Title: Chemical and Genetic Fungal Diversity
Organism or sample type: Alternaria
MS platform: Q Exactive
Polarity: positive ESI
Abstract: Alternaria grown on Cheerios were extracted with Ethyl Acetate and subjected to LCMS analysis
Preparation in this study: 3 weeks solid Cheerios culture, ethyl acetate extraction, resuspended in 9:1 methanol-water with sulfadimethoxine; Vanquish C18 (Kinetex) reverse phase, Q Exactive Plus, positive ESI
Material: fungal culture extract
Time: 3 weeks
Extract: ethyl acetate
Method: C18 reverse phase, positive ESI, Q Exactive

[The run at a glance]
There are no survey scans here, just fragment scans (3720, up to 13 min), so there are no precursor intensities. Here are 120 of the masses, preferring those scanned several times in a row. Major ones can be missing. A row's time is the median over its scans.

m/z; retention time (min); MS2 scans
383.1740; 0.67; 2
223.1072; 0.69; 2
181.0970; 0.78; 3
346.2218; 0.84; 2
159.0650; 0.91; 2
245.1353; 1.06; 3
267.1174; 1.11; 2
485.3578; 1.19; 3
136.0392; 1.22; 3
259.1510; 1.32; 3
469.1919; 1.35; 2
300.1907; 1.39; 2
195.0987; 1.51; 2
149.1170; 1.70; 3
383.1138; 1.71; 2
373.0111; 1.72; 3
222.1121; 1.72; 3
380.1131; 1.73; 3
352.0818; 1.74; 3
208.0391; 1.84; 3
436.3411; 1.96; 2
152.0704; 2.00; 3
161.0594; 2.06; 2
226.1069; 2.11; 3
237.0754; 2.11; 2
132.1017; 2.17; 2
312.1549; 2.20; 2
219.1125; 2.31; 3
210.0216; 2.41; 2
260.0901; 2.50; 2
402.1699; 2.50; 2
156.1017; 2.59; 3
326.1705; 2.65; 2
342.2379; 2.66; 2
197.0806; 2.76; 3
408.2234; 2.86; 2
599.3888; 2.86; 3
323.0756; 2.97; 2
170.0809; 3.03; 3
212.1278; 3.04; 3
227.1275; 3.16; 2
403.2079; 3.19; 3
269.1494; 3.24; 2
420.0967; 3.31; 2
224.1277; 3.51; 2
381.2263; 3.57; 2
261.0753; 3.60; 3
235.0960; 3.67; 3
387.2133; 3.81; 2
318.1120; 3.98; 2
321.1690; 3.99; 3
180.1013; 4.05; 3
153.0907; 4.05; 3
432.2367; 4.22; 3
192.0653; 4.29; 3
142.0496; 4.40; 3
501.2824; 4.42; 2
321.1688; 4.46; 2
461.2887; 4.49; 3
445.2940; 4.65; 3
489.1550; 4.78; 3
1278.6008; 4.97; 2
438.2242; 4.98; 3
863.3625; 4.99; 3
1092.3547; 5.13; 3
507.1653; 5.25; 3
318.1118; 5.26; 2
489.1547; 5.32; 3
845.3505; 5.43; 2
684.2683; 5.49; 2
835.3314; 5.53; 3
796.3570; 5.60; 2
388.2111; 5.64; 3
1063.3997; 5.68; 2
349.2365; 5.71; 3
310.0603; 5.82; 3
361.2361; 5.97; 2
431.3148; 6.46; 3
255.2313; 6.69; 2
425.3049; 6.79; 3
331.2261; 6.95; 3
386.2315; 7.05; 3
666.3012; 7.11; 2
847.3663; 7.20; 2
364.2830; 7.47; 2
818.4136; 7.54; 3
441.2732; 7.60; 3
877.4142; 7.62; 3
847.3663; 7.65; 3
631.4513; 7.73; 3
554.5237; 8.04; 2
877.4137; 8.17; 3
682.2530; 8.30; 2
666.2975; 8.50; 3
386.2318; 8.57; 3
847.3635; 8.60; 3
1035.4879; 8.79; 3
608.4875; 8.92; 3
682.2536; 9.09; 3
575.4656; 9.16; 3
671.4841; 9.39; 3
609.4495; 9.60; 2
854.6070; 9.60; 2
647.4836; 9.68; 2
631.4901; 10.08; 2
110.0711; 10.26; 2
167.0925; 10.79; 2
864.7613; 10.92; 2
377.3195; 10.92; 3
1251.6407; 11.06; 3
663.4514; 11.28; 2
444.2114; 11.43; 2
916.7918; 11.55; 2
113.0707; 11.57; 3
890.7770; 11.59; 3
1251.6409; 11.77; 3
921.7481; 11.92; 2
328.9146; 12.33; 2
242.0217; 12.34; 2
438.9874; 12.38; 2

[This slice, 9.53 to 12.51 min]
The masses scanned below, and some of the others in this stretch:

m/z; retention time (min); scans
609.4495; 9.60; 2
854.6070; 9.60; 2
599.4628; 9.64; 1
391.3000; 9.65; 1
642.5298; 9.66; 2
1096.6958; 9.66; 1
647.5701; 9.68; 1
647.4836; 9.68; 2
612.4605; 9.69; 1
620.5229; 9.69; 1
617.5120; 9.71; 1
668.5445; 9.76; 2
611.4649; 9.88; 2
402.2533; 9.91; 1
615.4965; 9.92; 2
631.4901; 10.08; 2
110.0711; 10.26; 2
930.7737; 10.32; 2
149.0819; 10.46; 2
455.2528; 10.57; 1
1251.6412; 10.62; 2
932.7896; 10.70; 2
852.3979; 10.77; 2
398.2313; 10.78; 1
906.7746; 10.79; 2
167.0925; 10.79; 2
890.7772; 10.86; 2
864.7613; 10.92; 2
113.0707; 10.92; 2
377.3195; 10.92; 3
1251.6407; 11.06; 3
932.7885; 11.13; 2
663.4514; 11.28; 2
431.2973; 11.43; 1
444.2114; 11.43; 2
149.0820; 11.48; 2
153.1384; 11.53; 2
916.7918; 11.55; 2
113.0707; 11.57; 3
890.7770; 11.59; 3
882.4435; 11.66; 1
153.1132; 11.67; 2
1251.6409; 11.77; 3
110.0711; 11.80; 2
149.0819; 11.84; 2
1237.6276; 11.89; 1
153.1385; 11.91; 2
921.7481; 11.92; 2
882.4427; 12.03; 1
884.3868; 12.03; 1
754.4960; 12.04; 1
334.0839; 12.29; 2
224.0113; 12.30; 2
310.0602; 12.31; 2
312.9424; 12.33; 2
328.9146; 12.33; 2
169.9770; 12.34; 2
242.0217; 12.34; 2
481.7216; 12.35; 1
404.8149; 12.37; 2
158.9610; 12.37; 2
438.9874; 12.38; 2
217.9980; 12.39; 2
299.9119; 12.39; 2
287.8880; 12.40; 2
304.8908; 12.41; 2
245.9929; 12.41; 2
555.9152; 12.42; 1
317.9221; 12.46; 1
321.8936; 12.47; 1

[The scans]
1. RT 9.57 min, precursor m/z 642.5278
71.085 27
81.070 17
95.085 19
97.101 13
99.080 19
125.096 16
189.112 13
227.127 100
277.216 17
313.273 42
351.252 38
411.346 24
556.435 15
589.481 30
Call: Likely formula C37H68O7 ([M+NH4]+, ion C37H72NO7+).

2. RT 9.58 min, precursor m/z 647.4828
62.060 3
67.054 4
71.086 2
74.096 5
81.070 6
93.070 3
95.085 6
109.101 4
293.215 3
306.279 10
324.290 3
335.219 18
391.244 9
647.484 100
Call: Appears at about the same time as scan 1, and together they fit one molecule, C37H68O7, as [M+NH4]+ there and [M+Na]+ here. The ion is then C37H68NaO7+.

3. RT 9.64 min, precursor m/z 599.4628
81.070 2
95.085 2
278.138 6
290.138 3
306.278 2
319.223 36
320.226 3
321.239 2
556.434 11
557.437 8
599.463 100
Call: Tentative composition C36H64NaO5+.

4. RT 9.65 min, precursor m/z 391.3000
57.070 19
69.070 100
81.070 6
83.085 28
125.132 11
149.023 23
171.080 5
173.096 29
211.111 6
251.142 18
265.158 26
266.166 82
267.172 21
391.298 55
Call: Low-mass fragments fit 125.132 C9H17+, 83.085 C6H11+, 81.070 C6H9+, 69.070 C5H9+, 57.070 C4H9+. Ranked ion formulas (unconfirmed): C28H39O+, score 0.29.

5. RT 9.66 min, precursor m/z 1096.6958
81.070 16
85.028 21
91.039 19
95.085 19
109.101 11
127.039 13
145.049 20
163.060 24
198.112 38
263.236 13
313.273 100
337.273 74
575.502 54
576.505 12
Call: Low-mass fragments fit 163.060 C6H11O5+, 145.049 C6H9O4+, 95.085 C7H11+, 91.039 C3H7O3+, 85.028 C4H5O2+. Often a marker: 163.060 (hexose oxonium); isomers are possible.

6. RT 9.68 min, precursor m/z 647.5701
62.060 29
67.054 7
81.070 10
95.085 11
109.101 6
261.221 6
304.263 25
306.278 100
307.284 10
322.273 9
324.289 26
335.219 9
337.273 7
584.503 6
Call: Tentative composition C40H75N2O4+. Another ion of the same compound would help confirm this.

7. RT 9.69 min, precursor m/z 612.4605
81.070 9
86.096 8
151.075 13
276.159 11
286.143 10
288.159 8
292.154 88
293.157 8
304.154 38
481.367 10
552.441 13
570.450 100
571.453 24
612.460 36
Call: Losses from the precursor: C2H2O to 570.450, C2H4O2 to 552.441. Low-mass fragments fit 86.096 C5H12N+, 81.070 C6H9+. Ranked ion formulas (unconfirmed): C38H62NO5+, score 0.74.

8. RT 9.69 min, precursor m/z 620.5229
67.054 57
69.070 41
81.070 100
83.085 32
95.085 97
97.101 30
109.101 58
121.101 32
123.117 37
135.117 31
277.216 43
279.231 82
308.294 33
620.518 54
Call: Low-mass fragments fit 109.101 C8H13+, 95.085 C7H11+, 81.070 C6H9+, 69.070 C5H9+, 67.054 C5H7+. Ranked ion formulas (unconfirmed): C38H70NO5+, score 0.88.

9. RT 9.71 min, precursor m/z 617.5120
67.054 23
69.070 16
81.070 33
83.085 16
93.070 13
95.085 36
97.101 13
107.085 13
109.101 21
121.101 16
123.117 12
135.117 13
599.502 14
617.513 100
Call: Losses from the precursor: H2O to 599.502. Tentative composition C39H69O5+.

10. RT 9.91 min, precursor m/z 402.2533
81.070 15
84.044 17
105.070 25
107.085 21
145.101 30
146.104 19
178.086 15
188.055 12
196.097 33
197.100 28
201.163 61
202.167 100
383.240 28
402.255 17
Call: Low-mass fragments fit 145.101 C11H13+, 107.085 C8H11+, 105.070 C8H9+, 84.044 C4H6NO+, 81.070 C6H9+. Often a marker: 84.044 (glutamate or glutamine fragment); isomers are possible.

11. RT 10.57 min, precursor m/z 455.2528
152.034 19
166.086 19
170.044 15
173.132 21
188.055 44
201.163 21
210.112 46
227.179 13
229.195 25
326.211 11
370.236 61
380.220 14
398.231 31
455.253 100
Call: Losses from the precursor: C2H5NO2 to 380.220, C5H7NO3 to 326.211. Low-mass fragments fit 173.132 C13H17+. Ranked ion formulas (unconfirmed): C26H35N2O5+, score 0.69.

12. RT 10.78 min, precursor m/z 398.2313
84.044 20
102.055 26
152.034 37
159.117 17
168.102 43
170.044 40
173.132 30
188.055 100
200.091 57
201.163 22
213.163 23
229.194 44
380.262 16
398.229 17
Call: Tentative composition C24H32NO4+.
Chance of each structure for C24H31NO4 [M+H]+: CC=CC=CC1C=CC2CC(C)C=CC2C1(C)C(O)=C1C(=O)NC(C(C)O)C1=O (in silico) (0.12); Altercrasin E, CC=CC1C=C2C=CC3CC(C)CCC3C2(C)C(=O)C12C(=O)NC(C(C)O)C2=O (0.04); other (0.84)

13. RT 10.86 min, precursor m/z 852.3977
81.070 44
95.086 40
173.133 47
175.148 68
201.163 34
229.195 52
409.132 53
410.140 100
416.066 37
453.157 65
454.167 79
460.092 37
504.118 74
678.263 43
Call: Low-mass fragments fit 173.133 C13H17+, 95.086 C7H11+, 81.070 C6H9+.

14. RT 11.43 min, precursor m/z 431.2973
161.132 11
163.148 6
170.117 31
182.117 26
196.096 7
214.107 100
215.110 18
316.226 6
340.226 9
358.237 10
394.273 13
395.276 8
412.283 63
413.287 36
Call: Losses from the precursor: H2O to 413.287. [M+H]+ of C26H39NO4; best candidate, uncertain: CCC(C)c1c(O)c(C(=O)C2C3C(C)CC(C)CC3C=CC2C2(C)OC2C)c(O)n1C. What was isolated is the M+1 isotope of that ion.

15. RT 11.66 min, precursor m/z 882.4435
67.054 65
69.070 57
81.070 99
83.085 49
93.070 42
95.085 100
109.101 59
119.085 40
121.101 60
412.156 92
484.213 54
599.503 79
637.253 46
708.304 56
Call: Low-mass fragments fit 121.101 C9H13+, 109.101 C8H13+, 95.085 C7H11+, 81.070 C6H9+, 67.054 C5H7+.

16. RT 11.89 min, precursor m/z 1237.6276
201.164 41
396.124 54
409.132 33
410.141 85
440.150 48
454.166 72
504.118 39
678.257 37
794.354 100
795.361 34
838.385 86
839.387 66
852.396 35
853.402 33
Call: No annotation.

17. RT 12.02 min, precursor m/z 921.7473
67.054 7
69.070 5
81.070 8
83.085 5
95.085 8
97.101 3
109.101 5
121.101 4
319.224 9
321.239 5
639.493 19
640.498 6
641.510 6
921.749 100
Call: Likely formula C57H102O7 ([M+Na]+, ion C57H102NaO7+).

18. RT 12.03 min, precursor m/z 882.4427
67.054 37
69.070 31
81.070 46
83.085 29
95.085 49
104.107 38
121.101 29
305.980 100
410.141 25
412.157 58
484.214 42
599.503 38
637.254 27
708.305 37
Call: Low-mass fragments fit 104.107 C5H14NO+, 95.085 C7H11+, 81.070 C6H9+, 69.070 C5H9+, 67.054 C5H7+. Often a marker: 104.107 (choline); isomers are possible.

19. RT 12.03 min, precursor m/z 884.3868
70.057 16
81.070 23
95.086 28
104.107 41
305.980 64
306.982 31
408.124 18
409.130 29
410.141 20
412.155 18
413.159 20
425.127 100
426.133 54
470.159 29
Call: Low-mass fragments fit 104.107 C5H14NO+, 95.086 C7H11+, 81.070 C6H9+. Often a marker: 104.107 (choline); isomers are possible.

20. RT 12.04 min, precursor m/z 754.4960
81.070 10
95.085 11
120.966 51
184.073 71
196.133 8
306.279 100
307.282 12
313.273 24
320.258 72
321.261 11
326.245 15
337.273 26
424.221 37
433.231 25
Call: Low-mass fragments fit 95.085 C7H11+, 81.070 C6H9+.

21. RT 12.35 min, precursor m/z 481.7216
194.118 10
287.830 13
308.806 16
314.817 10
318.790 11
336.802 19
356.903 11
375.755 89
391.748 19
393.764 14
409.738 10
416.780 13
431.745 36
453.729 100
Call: Reads as inorganic or metal-containing ion.

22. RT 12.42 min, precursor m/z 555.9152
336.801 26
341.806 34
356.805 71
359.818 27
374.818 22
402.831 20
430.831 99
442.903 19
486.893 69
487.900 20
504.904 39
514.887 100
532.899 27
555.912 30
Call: Reads as inorganic or metal-containing ion.

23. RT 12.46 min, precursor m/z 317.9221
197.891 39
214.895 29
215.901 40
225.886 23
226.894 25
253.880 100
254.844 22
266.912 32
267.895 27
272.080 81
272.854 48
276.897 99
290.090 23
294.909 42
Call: Reads as inorganic or metal-containing ion.

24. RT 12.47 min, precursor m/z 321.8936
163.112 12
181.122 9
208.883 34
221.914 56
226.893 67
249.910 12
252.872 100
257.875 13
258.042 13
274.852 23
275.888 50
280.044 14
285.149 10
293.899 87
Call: Reads as inorganic or metal-containing ion.

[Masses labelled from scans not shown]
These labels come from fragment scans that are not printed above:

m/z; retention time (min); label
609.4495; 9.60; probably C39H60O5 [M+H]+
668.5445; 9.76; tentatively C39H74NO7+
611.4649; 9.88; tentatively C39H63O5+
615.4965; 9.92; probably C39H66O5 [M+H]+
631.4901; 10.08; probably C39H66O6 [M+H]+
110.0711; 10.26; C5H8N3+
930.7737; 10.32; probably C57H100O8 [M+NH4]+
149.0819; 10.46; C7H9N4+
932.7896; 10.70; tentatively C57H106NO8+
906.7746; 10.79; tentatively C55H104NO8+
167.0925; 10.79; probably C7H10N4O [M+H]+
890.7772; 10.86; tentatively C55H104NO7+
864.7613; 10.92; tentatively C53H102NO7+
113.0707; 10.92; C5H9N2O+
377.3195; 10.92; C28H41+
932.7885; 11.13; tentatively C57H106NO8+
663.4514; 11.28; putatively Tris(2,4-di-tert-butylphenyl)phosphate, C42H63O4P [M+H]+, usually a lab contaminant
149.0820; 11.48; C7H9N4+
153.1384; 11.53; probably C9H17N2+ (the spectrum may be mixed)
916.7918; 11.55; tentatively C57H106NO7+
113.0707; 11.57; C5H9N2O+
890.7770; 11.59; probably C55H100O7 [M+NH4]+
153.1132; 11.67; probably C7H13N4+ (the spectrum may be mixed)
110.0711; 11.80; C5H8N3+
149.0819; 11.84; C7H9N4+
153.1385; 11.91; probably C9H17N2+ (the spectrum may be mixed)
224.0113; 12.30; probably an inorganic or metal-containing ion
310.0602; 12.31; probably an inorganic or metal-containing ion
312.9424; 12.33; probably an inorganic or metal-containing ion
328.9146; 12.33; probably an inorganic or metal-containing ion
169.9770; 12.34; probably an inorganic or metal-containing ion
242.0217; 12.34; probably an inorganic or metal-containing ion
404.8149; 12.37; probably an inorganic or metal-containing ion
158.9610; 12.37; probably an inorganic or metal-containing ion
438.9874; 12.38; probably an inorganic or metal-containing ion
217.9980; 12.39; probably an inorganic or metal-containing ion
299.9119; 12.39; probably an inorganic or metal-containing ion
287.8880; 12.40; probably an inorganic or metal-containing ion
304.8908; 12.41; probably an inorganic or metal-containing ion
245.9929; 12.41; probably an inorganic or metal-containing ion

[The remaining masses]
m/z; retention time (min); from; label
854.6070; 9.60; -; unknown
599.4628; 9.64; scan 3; tentatively C36H64NaO5+
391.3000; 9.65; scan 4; unknown
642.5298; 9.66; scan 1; probably C37H68O7 [M+NH4]+
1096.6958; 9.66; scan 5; unknown
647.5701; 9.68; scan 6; tentatively C40H75N2O4+
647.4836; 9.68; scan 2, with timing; probably [M+Na]+ of the molecule that gives 642.5298 (C37H68O7)
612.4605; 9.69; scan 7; unknown
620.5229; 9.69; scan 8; unknown
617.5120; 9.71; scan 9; tentatively C39H69O5+
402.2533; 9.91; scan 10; unknown
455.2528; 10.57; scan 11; unknown
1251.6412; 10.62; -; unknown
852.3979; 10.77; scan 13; unknown
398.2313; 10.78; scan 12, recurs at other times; tentatively C24H32NO4+ (perhaps background, or a peak's tail)
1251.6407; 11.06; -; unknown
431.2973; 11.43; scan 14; perhaps an isotope peak of C26H40NO4+
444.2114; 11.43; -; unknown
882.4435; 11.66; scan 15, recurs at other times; unknown (perhaps background, or a peak's tail)
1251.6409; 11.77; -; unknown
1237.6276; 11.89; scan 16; unknown
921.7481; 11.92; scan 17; probably C57H102O7 [M+Na]+
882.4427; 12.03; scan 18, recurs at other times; unknown (perhaps background, or a peak's tail)
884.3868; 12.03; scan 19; unknown
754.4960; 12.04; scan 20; unknown
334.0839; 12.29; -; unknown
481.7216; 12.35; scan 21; probably an inorganic or metal-containing ion
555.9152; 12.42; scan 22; probably an inorganic or metal-containing ion
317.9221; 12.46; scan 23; probably an inorganic or metal-containing ion
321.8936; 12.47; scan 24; probably an inorganic or metal-containing ion

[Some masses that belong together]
- At 9.66 min, 2 masses probably come from one molecule, C37H68O7: 642.5298 [M+NH4]+ and 647.4836 [M+Na]+.